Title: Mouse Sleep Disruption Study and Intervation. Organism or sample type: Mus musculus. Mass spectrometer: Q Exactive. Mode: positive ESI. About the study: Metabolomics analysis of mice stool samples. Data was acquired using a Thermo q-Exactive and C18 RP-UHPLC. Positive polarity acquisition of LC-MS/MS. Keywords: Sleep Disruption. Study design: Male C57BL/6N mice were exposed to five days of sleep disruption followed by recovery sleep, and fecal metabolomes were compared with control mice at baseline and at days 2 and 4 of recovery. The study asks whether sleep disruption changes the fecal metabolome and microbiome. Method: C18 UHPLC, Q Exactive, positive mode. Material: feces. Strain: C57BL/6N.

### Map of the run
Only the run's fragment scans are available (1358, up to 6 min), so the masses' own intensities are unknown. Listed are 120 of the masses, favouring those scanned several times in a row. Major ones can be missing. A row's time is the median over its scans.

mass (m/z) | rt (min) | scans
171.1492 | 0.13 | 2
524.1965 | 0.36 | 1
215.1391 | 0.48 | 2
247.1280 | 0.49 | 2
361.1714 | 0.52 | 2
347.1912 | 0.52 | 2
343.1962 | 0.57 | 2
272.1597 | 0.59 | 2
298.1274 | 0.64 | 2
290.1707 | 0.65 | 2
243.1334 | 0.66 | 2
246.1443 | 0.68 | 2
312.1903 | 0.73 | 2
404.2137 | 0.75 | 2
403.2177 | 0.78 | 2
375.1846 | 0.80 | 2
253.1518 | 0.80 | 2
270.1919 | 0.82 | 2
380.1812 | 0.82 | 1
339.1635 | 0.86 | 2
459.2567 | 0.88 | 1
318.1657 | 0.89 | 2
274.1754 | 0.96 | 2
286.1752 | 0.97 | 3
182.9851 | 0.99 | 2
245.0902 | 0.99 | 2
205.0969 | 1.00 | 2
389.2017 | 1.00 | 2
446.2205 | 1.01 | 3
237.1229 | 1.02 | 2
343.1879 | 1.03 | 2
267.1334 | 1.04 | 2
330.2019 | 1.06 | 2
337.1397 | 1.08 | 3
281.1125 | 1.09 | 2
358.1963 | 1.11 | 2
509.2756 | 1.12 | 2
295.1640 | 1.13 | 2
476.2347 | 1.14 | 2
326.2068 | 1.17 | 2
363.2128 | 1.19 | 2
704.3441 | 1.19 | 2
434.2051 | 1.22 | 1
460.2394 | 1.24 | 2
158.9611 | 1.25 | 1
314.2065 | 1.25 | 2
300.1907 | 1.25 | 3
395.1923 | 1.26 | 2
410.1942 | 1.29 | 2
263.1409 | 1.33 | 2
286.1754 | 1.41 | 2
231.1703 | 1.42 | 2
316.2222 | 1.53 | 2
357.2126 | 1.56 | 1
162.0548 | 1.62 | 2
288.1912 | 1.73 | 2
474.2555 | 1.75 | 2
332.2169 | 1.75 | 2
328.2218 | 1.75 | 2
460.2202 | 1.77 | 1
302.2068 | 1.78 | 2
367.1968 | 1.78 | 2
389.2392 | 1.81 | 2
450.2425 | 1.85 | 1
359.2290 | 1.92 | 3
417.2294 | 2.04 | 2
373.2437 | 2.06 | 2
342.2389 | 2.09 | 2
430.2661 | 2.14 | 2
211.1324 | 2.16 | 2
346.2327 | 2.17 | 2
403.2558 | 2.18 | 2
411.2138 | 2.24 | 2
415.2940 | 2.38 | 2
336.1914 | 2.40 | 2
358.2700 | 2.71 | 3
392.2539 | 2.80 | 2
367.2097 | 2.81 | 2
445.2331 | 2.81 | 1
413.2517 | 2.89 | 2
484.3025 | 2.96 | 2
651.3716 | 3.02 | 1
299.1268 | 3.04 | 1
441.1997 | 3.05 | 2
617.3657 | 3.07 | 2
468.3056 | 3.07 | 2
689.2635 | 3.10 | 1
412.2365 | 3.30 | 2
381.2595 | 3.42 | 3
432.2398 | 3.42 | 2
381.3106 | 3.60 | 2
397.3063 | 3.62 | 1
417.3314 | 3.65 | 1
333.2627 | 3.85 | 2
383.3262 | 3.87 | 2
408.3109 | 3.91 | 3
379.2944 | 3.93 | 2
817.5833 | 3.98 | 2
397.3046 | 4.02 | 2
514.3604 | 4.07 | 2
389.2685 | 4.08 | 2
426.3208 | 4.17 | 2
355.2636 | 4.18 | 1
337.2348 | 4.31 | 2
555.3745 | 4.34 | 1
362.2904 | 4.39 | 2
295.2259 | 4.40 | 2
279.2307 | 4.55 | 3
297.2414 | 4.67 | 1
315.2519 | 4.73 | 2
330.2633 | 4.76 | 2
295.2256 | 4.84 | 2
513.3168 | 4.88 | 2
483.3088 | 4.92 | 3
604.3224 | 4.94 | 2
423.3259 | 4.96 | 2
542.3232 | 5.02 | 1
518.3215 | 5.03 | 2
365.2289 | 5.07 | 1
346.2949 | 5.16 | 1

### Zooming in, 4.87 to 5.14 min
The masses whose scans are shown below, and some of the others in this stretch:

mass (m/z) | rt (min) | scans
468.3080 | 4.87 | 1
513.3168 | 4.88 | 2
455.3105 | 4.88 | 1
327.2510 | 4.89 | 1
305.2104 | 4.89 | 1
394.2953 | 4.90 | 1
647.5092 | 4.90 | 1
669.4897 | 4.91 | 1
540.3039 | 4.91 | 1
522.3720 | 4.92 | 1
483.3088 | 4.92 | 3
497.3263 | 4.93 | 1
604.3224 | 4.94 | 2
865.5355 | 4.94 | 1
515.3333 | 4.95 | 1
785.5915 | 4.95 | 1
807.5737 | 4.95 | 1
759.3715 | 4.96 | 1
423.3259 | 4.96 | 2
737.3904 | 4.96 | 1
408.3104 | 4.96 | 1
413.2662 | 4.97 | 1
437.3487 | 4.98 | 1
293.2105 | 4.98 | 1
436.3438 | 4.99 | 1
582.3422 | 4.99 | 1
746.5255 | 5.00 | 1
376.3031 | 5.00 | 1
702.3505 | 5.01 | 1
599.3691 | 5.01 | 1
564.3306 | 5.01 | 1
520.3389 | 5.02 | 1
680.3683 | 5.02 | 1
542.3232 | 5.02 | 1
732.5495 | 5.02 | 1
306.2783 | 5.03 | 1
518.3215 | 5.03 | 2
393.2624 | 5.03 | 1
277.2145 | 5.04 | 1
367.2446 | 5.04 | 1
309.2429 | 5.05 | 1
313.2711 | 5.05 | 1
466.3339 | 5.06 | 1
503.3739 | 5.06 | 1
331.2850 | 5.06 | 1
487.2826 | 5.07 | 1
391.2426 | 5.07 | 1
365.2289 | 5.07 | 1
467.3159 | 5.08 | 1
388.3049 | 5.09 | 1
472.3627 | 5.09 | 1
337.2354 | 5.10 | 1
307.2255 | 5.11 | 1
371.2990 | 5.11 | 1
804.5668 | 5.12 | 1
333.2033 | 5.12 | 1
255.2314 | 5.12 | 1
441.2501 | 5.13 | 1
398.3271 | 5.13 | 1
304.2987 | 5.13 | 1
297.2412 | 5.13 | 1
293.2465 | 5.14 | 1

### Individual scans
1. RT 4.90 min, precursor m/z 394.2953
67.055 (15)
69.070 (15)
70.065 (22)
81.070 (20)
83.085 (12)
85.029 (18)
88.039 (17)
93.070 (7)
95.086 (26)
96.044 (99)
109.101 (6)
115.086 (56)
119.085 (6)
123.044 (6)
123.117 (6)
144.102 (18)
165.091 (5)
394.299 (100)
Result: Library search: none. Formula: undetermined. Low-mass fragments fit 123.117 C9H15+, 119.085 C9H11+, 115.086 C5H11N2O+, 109.101 C8H13+, 95.086 C7H11+, 93.070 C7H9+, 88.039 C3H6NO2+, 85.029 C4H5O2+, 83.085 C6H11+, 81.070 C6H9+, 70.065 C4H8N+, 69.070 C5H9+, 67.055 C5H7+. Often a marker: 70.065 (proline immonium); isomers are possible.

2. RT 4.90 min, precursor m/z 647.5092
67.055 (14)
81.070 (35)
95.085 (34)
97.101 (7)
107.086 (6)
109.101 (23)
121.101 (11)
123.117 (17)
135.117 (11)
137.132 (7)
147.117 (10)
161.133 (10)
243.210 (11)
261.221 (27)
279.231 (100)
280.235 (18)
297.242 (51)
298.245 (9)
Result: Tentative composition C36H71O9+. This ion alone may not settle the call.
Peaks:
- 67.055 C5H7+
- 81.070 C6H9+
- 95.085 C7H11+
- 97.101 C7H13+
- 107.086 C8H11+
- 109.101 C8H13+
- 121.101 C9H13+
- 123.117 C9H15+
- 135.117 C10H15+
- 137.132 C10H17+
- 147.117 C11H15+
- 161.133 C12H17+
- 243.210 C18H27+
- 261.221 C18H29O+
- 279.231 C18H31O2+
- 297.242 C18H33O3+

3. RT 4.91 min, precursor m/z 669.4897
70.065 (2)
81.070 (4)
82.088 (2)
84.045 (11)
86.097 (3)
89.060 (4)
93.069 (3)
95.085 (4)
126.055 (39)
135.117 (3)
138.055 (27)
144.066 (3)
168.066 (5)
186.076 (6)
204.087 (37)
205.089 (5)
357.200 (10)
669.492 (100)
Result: The ion is C36H70NaO9+. This ion alone may not settle the call. Some main peaks are unassigned, so the spectrum may be mixed.

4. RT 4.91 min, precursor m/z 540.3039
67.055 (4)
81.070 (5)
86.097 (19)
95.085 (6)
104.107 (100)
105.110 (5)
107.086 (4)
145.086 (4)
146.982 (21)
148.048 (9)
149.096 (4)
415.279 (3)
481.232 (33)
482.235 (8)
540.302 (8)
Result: C26H48NNaO7P+; most likely C26H48NO7P as [M+Na]+. No structure assigned.
Peaks:
- 67.055 C5H7+
- 81.070 C6H9+
- 86.097 C5H12N+
- 95.085 C7H11+
- 104.107 C5H14NO+
- 145.086 C7H13O3+
- 146.982 C2H5NaO4P+
- 149.096 C10H13O+
- 481.232 C23H39NaO7P+ loss of C3H9N
- 540.302 precursor

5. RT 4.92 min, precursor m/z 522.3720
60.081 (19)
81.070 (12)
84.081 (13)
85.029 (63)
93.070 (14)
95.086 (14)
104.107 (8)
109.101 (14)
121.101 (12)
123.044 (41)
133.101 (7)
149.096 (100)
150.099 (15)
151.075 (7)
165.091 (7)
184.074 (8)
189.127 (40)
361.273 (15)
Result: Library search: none. Ranked ion formulas (unconfirmed): C29H52N3O3S+, score 0.14. Low-mass fragments fit 133.101 C10H13+, 121.101 C9H13+, 109.101 C8H13+, 104.107 C5H14NO+, 95.086 C7H11+, 93.070 C7H9+, 85.029 C4H5O2+, 84.081 C5H10N+, 81.070 C6H9+, 60.081 C3H10N+. Often a marker: 85.029 (the acylcarnitine marker); isomers are possible.

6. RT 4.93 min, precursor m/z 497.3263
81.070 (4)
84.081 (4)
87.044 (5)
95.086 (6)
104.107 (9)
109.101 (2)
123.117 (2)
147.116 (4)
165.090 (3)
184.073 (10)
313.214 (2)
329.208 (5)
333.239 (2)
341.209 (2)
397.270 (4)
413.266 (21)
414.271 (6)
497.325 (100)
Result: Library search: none. Formula: undetermined. Low-mass fragments fit 147.116 C11H15+, 123.117 C9H15+, 109.101 C8H13+, 104.107 C5H14NO+, 95.086 C7H11+, 87.044 C4H7O2+, 84.081 C5H10N+, 81.070 C6H9+. Often a marker: 104.107 (choline), 84.081 (lysine or pipecolate immonium); isomers are possible.

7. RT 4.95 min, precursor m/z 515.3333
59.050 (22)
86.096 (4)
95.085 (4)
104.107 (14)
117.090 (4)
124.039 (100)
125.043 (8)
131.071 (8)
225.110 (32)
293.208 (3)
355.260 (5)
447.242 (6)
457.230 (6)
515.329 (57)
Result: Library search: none. Formula: undetermined. Low-mass fragments fit 131.071 C6H11O3+, 104.107 C5H14NO+, 59.050 C3H7O+.

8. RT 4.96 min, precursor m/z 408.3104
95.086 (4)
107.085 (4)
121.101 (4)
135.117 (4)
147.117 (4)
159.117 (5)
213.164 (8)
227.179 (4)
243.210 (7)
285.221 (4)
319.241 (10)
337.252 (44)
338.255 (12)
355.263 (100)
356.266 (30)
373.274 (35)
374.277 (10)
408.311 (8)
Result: Tentatively 7alpha-hydroxy-3-oxo-5beta-cholan-24-oate, CC(CCC(=O)O)C1CCC2C3C(O)CC4CC(=O)CCC4(C)C3CCC12C or a related isomer (C24H38O4, [M+NH4]+). Likely class: Steroids and steroid derivatives.
Peaks:
- 95.086 C7H11+
- 107.085 C8H11+
- 121.101 C9H13+
- 135.117 C10H15+
- 147.117 C11H15+
- 159.117 C12H15+
- 213.164 C16H21+
- 243.210 C18H27+
- 319.241 C24H31+
- 337.252 C24H33O+
- 355.263 C24H35O2+ loss of 2 H2O + NH3
- 373.274 C24H37O3+ loss of H2O + NH3
- 408.311 precursor

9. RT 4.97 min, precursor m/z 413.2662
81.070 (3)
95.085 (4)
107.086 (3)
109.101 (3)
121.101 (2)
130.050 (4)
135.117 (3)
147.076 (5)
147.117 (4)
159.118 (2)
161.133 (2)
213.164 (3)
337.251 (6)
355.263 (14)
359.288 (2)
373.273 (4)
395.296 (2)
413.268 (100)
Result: Elutes with scan 8, and the two masses fit one molecule, C24H38O4, as [M+NH4]+ there and [M+Na]+ here. The ion is then C24H38NaO4+.
Peaks:
- 81.070 C6H9+
- 95.085 C7H11+
- 107.086 C8H11+
- 109.101 C8H13+
- 121.101 C9H13+
- 135.117 C10H15+
- 147.117 C11H15+
- 159.118 C12H15+
- 161.133 C12H17+
- 213.164 C16H21+
- 355.263 C24H35O2+
- 413.268 precursor
Chance of each structure for C24H38O4 [M+Na]+:
- Apocholic acid, CC(CCC(=O)O)C1CCC2=C3CCC4CC(O)CCC4(C)C3CC(O)C21C, p=21%
- 3a,7k-chenodeoxy-cholic-acid, CC(CCC(=O)O)C1CCC2C3C(=O)CC4CC(O)CCC4(C)C3CCC12C, p=19%
- 6beta-Hydroxy-3-oxo-5beta-cholan-24-oic Acid, CC(CCC(=O)O)C1CCC2C3CC(O)C4CC(=O)CCC4(C)C3CCC12C, p=6%
- 3beta-Hydroxy-11-oxo-5beta-cholan-24-oic Acid, CC(CCC(=O)O)C1CCC2C3CCC4CC(O)CCC4(C)C3C(=O)CC12C, p=6%
- not listed, p=48%

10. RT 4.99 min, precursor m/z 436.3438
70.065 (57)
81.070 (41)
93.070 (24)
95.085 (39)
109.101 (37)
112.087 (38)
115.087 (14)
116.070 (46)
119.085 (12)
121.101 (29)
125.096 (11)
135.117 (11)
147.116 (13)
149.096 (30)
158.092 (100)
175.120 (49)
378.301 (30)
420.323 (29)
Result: Tentative composition C26H46NO4+. A better scan would help confirm this.
Peaks:
- 70.065 C4H8N+
- 81.070 C6H9+
- 93.070 C7H9+
- 95.085 C7H11+
- 109.101 C8H13+
- 116.070 C5H10NO2+
- 119.085 C9H11+
- 121.101 C9H13+
- 125.096 C8H13O+
- 135.117 C10H15+
- 147.116 C11H15+
- 149.096 C10H13O+
- 378.301 C23H40NO3+ loss of C3H6O
- 420.323 C26H44O4+•

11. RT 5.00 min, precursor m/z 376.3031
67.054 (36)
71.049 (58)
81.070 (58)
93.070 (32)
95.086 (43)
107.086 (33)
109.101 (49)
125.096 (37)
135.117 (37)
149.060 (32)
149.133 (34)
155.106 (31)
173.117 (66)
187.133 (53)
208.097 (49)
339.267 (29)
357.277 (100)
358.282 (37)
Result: Tentative composition C20H42NO5+. A better scan would help confirm this.
Peaks:
- 67.054 C5H7+
- 71.049 C4H7O+
- 81.070 C6H9+
- 93.070 C7H9+
- 95.086 C7H11+
- 107.086 C8H11+
- 109.101 C8H13+
- 125.096 C8H13O+
- 135.117 C10H15+
- 149.060 C9H9O2+
- 149.133 C11H17+
- 155.106 C9H15O2+
- 173.117 C9H17O3+
- 187.133 C10H19O3+

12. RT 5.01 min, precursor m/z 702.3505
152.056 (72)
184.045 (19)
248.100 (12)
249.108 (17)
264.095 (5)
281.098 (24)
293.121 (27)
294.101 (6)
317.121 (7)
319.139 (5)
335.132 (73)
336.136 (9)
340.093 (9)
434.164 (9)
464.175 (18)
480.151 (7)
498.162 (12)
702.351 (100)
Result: C33H53N5NaO8S+; most likely C33H53N5O8S as [M+Na]+. No structure assigned.
Peaks:
- 249.108 C9H17N2O6+
- 480.151 C18H27N5NaO7S+
- 702.351 precursor

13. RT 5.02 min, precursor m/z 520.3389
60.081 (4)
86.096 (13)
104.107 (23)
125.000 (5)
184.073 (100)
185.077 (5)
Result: Fragments are those of a lysophosphatidylcholine. Mass fits LPC 18:2, C26H50NO7P, as [M+H]+.
Peaks:
- 86.096 C5H12N+
- 104.107 C5H14NO+
- 125.000 C2H6O4P+
- 184.073 C5H15NO4P+

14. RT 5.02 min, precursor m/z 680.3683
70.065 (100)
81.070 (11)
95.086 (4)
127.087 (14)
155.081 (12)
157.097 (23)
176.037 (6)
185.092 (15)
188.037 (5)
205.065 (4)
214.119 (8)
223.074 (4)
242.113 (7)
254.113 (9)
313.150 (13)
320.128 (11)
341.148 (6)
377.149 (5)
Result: Comes out with scan 12, and together they fit one molecule, C33H53N5O8S, as [M+Na]+ there and [M+H]+ here. The ion is then C33H54N5O8S+.
Peaks:
- 70.065 C4H8N+
- 81.070 C6H9+
- 95.086 C7H11+
- 127.087 C6H11N2O+
- 155.081 C7H11N2O2+
- 157.097 C7H13N2O2+
- 176.037 C6H10NO3S+
- 185.092 C8H13N2O3+
- 188.037 C7H10NO3S+
- 214.119 C9H16N3O3+
- 242.113 C10H16N3O4+
- 254.113 C11H16N3O4+
- 377.149 C14H25N4O6S+

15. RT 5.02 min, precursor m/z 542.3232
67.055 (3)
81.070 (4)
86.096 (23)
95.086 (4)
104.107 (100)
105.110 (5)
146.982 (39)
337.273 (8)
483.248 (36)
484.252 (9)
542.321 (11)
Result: Elutes with scan 13, and the two masses fit one molecule, C26H50NO7P, as [M+H]+ there and [M+Na]+ here. The ion is then C26H50NNaO7P+.
Peaks:
- 86.096 C5H12N+
- 95.086 C7H11+
- 104.107 C5H14NO+
- 146.982 C2H5NaO4P+
- 337.273 C21H37O3+
- 483.248 C23H41NaO7P+ loss of C3H9N
- 542.321 precursor

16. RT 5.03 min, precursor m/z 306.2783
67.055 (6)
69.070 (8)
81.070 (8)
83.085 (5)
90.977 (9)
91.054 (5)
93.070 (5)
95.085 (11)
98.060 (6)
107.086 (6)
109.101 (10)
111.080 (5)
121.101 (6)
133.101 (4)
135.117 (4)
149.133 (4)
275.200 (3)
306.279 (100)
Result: Tentative composition C20H36NO+.
Peaks:
- 67.055 C5H7+
- 69.070 C5H9+
- 81.070 C6H9+
- 83.085 C6H11+
- 91.054 C7H7+
- 93.070 C7H9+
- 95.085 C7H11+
- 98.060 C5H8NO+
- 107.086 C8H11+
- 109.101 C8H13+
- 111.080 C7H11O+
- 121.101 C9H13+
- 133.101 C10H13+
- 135.117 C10H15+
- 149.133 C11H17+
- 306.279 precursor

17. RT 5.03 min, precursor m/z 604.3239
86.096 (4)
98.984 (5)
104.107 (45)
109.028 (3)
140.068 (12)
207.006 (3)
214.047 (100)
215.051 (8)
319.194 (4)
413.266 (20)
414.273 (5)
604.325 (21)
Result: C34H47NNaO7+; most likely C34H47NO7 as [M+Na]+. No structure assigned.
Peaks:
- 86.096 C5H12N+
- 104.107 C5H14NO+
- 140.068 C5H11NNaO2+
- 214.047 C10H9NNaO3+
- 604.325 precursor
Chance of each structure for C34H47NO7 [M+Na]+:
- CC(CCC(=O)O)C1CCC2C3C(O)CC4CC(OC(=O)CC5C(=O)Nc6ccccc65)CCC4(C)C3CC(O)C12C (in silico), p=17%
- not listed, p=83%

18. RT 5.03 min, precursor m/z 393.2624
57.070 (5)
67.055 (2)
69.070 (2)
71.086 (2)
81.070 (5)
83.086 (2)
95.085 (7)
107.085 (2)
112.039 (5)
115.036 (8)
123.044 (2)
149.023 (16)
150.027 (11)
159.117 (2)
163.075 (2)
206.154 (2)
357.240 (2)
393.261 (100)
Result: C21H38NaO5+; most likely C21H38O5 as [M+Na]+. No structure assigned.
Peaks:
- 57.070 C4H9+
- 67.055 C5H7+
- 69.070 C5H9+
- 71.086 C5H11+
- 81.070 C6H9+
- 83.086 C6H11+
- 95.085 C7H11+
- 107.085 C8H11+
- 115.036 C3H8NaO3+
- 123.044 C7H7O2+
- 159.117 C12H15+
- 163.075 C10H11O2+
- 393.261 precursor

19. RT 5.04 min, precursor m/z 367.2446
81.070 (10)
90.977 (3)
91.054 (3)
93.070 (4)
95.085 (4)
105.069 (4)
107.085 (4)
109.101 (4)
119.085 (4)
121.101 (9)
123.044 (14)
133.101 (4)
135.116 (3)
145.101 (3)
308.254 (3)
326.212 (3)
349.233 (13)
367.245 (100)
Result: Tentative composition C19H36NaO5+. This ion alone may not settle the call.
Peaks:
- 81.070 C6H9+
- 91.054 C7H7+
- 93.070 C7H9+
- 95.085 C7H11+
- 105.069 C8H9+
- 107.085 C8H11+
- 109.101 C8H13+
- 119.085 C9H11+
- 121.101 C9H13+
- 123.044 C7H7O2+
- 133.101 C10H13+
- 135.116 C10H15+
- 145.101 C11H13+
- 349.233 C19H34NaO4+ loss of H2O
- 367.245 precursor

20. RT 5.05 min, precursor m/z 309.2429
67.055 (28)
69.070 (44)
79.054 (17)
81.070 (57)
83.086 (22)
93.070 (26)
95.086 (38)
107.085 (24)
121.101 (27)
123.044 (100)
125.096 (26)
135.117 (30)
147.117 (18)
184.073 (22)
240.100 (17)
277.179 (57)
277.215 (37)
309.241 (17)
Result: C19H33O3+; most likely C19H32O3 as [M+H]+. No structure assigned.
Peaks:
- 67.055 C5H7+
- 69.070 C5H9+
- 79.054 C6H7+
- 81.070 C6H9+
- 83.086 C6H11+
- 93.070 C7H9+
- 95.086 C7H11+
- 107.085 C8H11+
- 121.101 C9H13+
- 123.044 C7H7O2+
- 125.096 C8H13O+
- 135.117 C10H15+
- 147.117 C11H15+
- 277.215 C18H29O2+ loss of CH4O
- 309.241 precursor

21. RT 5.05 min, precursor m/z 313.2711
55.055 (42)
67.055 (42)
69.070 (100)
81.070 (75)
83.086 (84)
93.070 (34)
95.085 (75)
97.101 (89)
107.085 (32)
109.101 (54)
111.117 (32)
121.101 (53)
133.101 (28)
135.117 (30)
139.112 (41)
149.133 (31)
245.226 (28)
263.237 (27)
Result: Probably FA 18:1;O methyl ester, C19H36O3, as [M+H]+.
Peaks:
- 55.055 C4H7+
- 67.055 C5H7+
- 69.070 C5H9+
- 81.070 C6H9+
- 83.086 C6H11+
- 93.070 C7H9+
- 95.085 C7H11+
- 97.101 C7H13+
- 107.085 C8H11+
- 109.101 C8H13+
- 111.117 C8H15+
- 121.101 C9H13+
- 133.101 C10H13+
- 135.117 C10H15+
- 139.112 C9H15O+
- 149.133 C11H17+
- 245.226 C18H29+
- 263.237 C18H31O+

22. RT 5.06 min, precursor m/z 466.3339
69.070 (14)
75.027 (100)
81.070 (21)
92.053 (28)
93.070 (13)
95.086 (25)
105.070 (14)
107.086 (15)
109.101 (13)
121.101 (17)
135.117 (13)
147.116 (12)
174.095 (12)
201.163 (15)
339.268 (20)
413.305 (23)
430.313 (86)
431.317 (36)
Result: C27H48NO3S+; most likely C27H47NO3S as [M+H]+. No structure assigned. Likely class: Steroids and steroid derivatives.
Peaks:
- 69.070 C5H9+
- 75.027 C3H7S+
- 81.070 C6H9+
- 92.053 C3H10NS+
- 93.070 C7H9+
- 95.086 C7H11+
- 105.070 C8H9+
- 107.086 C8H11+
- 109.101 C8H13+
- 121.101 C9H13+
- 135.117 C10H15+
- 147.116 C11H15+
- 174.095 C8H16NOS+
- 201.163 C15H21+
- 339.268 C24H35O+
- 430.313 C27H44NOS+ loss of 2 H2O
Chance of each structure for C27H47NO3S [M+H]+:
- CSCCNC(=O)CCC(C)C1CCC2C3CCC4CC(O)CCC4(C)C3CC(O)C12C, p=16%
- CSCCNC(=O)CCC(C)C1CCC2C3C(O)CC4CC(O)CCC4(C)C3CCC12C, p=11%
- CSCCNC(=O)CCC(C)C1CCC2C3CC(O)C4CC(O)CCC4(C)C3CCC12C (in silico), p=3%
- not listed, p=70%

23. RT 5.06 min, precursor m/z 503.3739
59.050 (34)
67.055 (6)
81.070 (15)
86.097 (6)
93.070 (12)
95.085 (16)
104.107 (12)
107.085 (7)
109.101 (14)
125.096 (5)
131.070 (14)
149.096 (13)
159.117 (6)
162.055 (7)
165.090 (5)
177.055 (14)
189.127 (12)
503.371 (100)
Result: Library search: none. Formula: undetermined. Low-mass fragments fit 159.117 C12H15+, 125.096 C8H13O+, 109.101 C8H13+, 107.085 C8H11+, 104.107 C5H14NO+, 95.085 C7H11+, 93.070 C7H9+, 86.097 C5H12N+, 81.070 C6H9+, 67.055 C5H7+, 59.050 C3H7O+. Often a marker: 104.107 (choline), 86.097 (leucine or isoleucine immonium); isomers are possible.

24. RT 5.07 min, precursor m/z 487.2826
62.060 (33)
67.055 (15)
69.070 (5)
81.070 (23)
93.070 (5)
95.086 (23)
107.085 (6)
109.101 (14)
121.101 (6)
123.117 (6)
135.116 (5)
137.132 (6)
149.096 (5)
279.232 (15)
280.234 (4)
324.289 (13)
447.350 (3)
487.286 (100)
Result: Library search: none. Ranked ion formulas (unconfirmed): C24H43N2O6S+, score 0.20. Low-mass fragments fit 137.132 C10H17+, 135.116 C10H15+, 123.117 C9H15+, 121.101 C9H13+, 109.101 C8H13+, 107.085 C8H11+, 95.086 C7H11+, 93.070 C7H9+, 81.070 C6H9+, 69.070 C5H9+, 67.055 C5H7+, 62.060 C2H8NO+.

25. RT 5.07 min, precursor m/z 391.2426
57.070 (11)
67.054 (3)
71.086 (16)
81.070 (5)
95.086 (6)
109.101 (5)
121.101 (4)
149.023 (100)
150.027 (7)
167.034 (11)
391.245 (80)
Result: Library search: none. Formula: undetermined. Low-mass fragments fit 95.086 C7H11+, 81.070 C6H9+, 71.086 C5H11+, 57.070 C4H9+.

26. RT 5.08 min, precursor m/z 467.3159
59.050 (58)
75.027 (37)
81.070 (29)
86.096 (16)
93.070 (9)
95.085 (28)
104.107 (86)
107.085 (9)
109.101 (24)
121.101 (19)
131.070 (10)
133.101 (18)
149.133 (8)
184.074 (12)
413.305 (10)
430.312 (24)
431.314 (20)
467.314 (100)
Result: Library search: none. Formula: undetermined. Low-mass fragments fit 149.133 C11H17+, 133.101 C10H13+, 121.101 C9H13+, 109.101 C8H13+, 107.085 C8H11+, 104.107 C5H14NO+, 95.085 C7H11+, 93.070 C7H9+, 86.096 C5H12N+, 81.070 C6H9+, 59.050 C3H7O+. Often a marker: 104.107 (choline); isomers are possible.

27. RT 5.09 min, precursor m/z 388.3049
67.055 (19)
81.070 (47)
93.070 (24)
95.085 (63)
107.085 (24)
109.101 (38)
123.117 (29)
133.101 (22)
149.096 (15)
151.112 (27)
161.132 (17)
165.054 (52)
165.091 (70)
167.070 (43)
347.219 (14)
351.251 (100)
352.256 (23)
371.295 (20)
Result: Elutes with scan 18, and the two masses fit one molecule, C21H38O5, as [M+Na]+ there and [M+NH4]+ here. From this scan alone: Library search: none. Ranked ion formulas (unconfirmed): C21H42NO5+, score 0.39. Low-mass fragments fit 161.132 C12H17+, 149.096 C10H13O+, 133.101 C10H13+, 123.117 C9H15+, 109.101 C8H13+, 107.085 C8H11+, 95.085 C7H11+, 93.070 C7H9+, 81.070 C6H9+, 67.055 C5H7+.

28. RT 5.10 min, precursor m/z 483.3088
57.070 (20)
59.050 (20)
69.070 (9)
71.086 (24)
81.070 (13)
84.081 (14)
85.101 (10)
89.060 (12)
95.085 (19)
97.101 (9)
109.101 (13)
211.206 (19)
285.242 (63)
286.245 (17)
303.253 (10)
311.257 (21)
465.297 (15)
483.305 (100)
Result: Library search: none. Formula: undetermined. Mass differences fit H2O to 465.297. Low-mass fragments fit 109.101 C8H13+, 97.101 C7H13+, 95.085 C7H11+, 89.060 C4H9O2+, 85.101 C6H13+, 84.081 C5H10N+, 81.070 C6H9+, 71.086 C5H11+, 69.070 C5H9+, 59.050 C3H7O+, 57.070 C4H9+. Often a marker: 89.060 (polyethylene glycol unit), 84.081 (lysine or pipecolate immonium); isomers are possible.

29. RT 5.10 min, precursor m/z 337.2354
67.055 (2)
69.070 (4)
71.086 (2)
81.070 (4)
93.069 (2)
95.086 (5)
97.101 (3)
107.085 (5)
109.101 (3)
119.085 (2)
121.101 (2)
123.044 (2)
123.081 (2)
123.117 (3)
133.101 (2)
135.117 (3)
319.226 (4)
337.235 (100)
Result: Tentative composition C20H33O4+. A better scan would help confirm this.
Peaks:
- 67.055 C5H7+
- 69.070 C5H9+
- 71.086 C5H11+
- 81.070 C6H9+
- 93.069 C7H9+
- 95.086 C7H11+
- 97.101 C7H13+
- 107.085 C8H11+
- 109.101 C8H13+
- 119.085 C9H11+
- 121.101 C9H13+
- 123.044 C7H7O2+
- 123.081 C8H11O+
- 123.117 C9H15+
- 133.101 C10H13+
- 135.117 C10H15+
- 319.226 C20H31O3+ loss of H2O
- 337.235 precursor

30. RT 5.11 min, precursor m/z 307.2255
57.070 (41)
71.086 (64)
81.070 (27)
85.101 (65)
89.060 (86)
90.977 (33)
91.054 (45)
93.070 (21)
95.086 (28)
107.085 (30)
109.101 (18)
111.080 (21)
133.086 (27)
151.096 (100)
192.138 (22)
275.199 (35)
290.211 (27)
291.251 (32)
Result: The ion is C19H31O3+. A better scan would help confirm this.
Peaks:
- 57.070 C4H9+
- 71.086 C5H11+
- 81.070 C6H9+
- 85.101 C6H13+
- 91.054 C7H7+
- 93.070 C7H9+
- 95.086 C7H11+
- 107.085 C8H11+
- 109.101 C8H13+
- 111.080 C7H11O+
- 275.199 C18H27O2+ loss of CH4O

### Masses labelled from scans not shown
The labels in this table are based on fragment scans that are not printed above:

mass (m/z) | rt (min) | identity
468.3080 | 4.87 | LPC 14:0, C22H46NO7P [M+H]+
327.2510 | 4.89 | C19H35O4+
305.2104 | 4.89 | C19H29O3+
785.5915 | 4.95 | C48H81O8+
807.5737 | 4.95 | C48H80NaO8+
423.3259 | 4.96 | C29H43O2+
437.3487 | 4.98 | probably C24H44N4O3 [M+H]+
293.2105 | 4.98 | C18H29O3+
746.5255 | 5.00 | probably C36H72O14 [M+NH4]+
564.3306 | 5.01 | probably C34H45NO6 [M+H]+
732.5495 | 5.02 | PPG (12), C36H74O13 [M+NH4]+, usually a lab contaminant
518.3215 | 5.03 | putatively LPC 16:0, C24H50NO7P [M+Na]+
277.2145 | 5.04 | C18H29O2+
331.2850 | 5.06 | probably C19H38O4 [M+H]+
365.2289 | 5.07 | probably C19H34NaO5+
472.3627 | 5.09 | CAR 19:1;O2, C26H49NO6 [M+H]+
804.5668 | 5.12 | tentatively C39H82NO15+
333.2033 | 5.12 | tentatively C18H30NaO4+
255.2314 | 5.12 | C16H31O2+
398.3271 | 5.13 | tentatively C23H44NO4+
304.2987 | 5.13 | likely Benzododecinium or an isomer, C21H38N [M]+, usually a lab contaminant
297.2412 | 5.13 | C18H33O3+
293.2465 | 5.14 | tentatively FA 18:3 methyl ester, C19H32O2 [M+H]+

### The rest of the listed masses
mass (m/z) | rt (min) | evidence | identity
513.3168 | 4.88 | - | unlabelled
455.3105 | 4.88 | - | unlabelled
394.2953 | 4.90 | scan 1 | unlabelled
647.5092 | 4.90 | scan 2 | tentatively C36H71O9+
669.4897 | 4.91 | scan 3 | probably C36H70NaO9+ (the spectrum may be mixed)
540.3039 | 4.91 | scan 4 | probably C26H48NO7P [M+Na]+
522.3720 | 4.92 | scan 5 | unlabelled
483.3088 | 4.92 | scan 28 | unlabelled
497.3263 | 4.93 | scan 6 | unlabelled
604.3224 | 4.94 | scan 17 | probably C34H47NO7 [M+Na]+
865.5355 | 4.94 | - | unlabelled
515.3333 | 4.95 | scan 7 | unlabelled
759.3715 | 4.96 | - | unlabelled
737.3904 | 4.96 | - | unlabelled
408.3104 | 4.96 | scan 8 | tentatively 7alpha-hydroxy-3-oxo-5beta-cholan-24-oate or an isomer, C24H38O4 [M+NH4]+
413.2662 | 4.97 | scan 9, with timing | probably [M+Na]+ of the molecule that gives 408.3104 (tentatively 7alpha-hydroxy-3-oxo-5beta-cholan-24-oate or an isomer)
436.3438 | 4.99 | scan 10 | tentatively C26H46NO4+
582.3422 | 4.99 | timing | probably [M+H]+ of the molecule that gives 604.3224 (C34H47NO7)
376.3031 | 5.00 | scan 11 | tentatively C20H42NO5+
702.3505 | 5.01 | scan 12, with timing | probably [M+Na]+ of the molecule that gives 680.3683 (C33H53N5O8S)
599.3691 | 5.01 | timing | probably [M+NH4]+ of the molecule that gives 604.3224 (C34H47NO7)
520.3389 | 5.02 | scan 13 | LPC 18:2, C26H50NO7P [M+H]+
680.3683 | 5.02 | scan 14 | probably C33H53N5O8S [M+H]+
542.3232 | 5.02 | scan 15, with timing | probably [M+Na]+ of the molecule that gives 520.3389 (LPC 18:2)
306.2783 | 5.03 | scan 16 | tentatively C20H36NO+
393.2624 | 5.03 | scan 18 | probably C21H38O5 [M+Na]+
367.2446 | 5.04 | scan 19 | tentatively C19H36NaO5+
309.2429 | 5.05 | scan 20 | probably C19H32O3 [M+H]+
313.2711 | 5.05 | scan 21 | likely FA 18:1;O methyl ester, C19H36O3 [M+H]+
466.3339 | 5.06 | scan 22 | probably C27H47NO3S [M+H]+
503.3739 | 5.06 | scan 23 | unlabelled
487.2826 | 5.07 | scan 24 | unlabelled
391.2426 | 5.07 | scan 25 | unlabelled
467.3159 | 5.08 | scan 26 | unlabelled
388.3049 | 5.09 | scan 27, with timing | probably [M+NH4]+ of the molecule that gives 393.2624 (C21H38O5)
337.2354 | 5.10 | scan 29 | tentatively C20H33O4+
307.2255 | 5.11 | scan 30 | probably C19H31O3+
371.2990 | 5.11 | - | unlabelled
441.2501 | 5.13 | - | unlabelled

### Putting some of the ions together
- At 4.94 min, 3 masses probably come from one molecule, C34H47NO7: 604.3224 [M+Na]+, 582.3422 [M+H]+ and 599.3691 [M+NH4]+.
- At 4.96 min, 2 masses probably come from one molecule, tentatively 7alpha-hydroxy-3-oxo-5beta-cholan-24-oate or an isomer (C24H38O4): 408.3104 [M+NH4]+ and 413.2662 [M+Na]+.
- At 5.02 min, 2 masses probably come from one molecule, LPC 18:2 (C26H50NO7P): 520.3389 [M+H]+ and 542.3232 [M+Na]+.
- At 5.02 min, 2 masses probably come from one molecule, C33H53N5O8S: 680.3683 [M+H]+ and 702.3505 [M+Na]+.
- At 5.03 min, 2 masses probably come from one molecule, C21H38O5: 393.2624 [M+Na]+ and 388.3049 [M+NH4]+.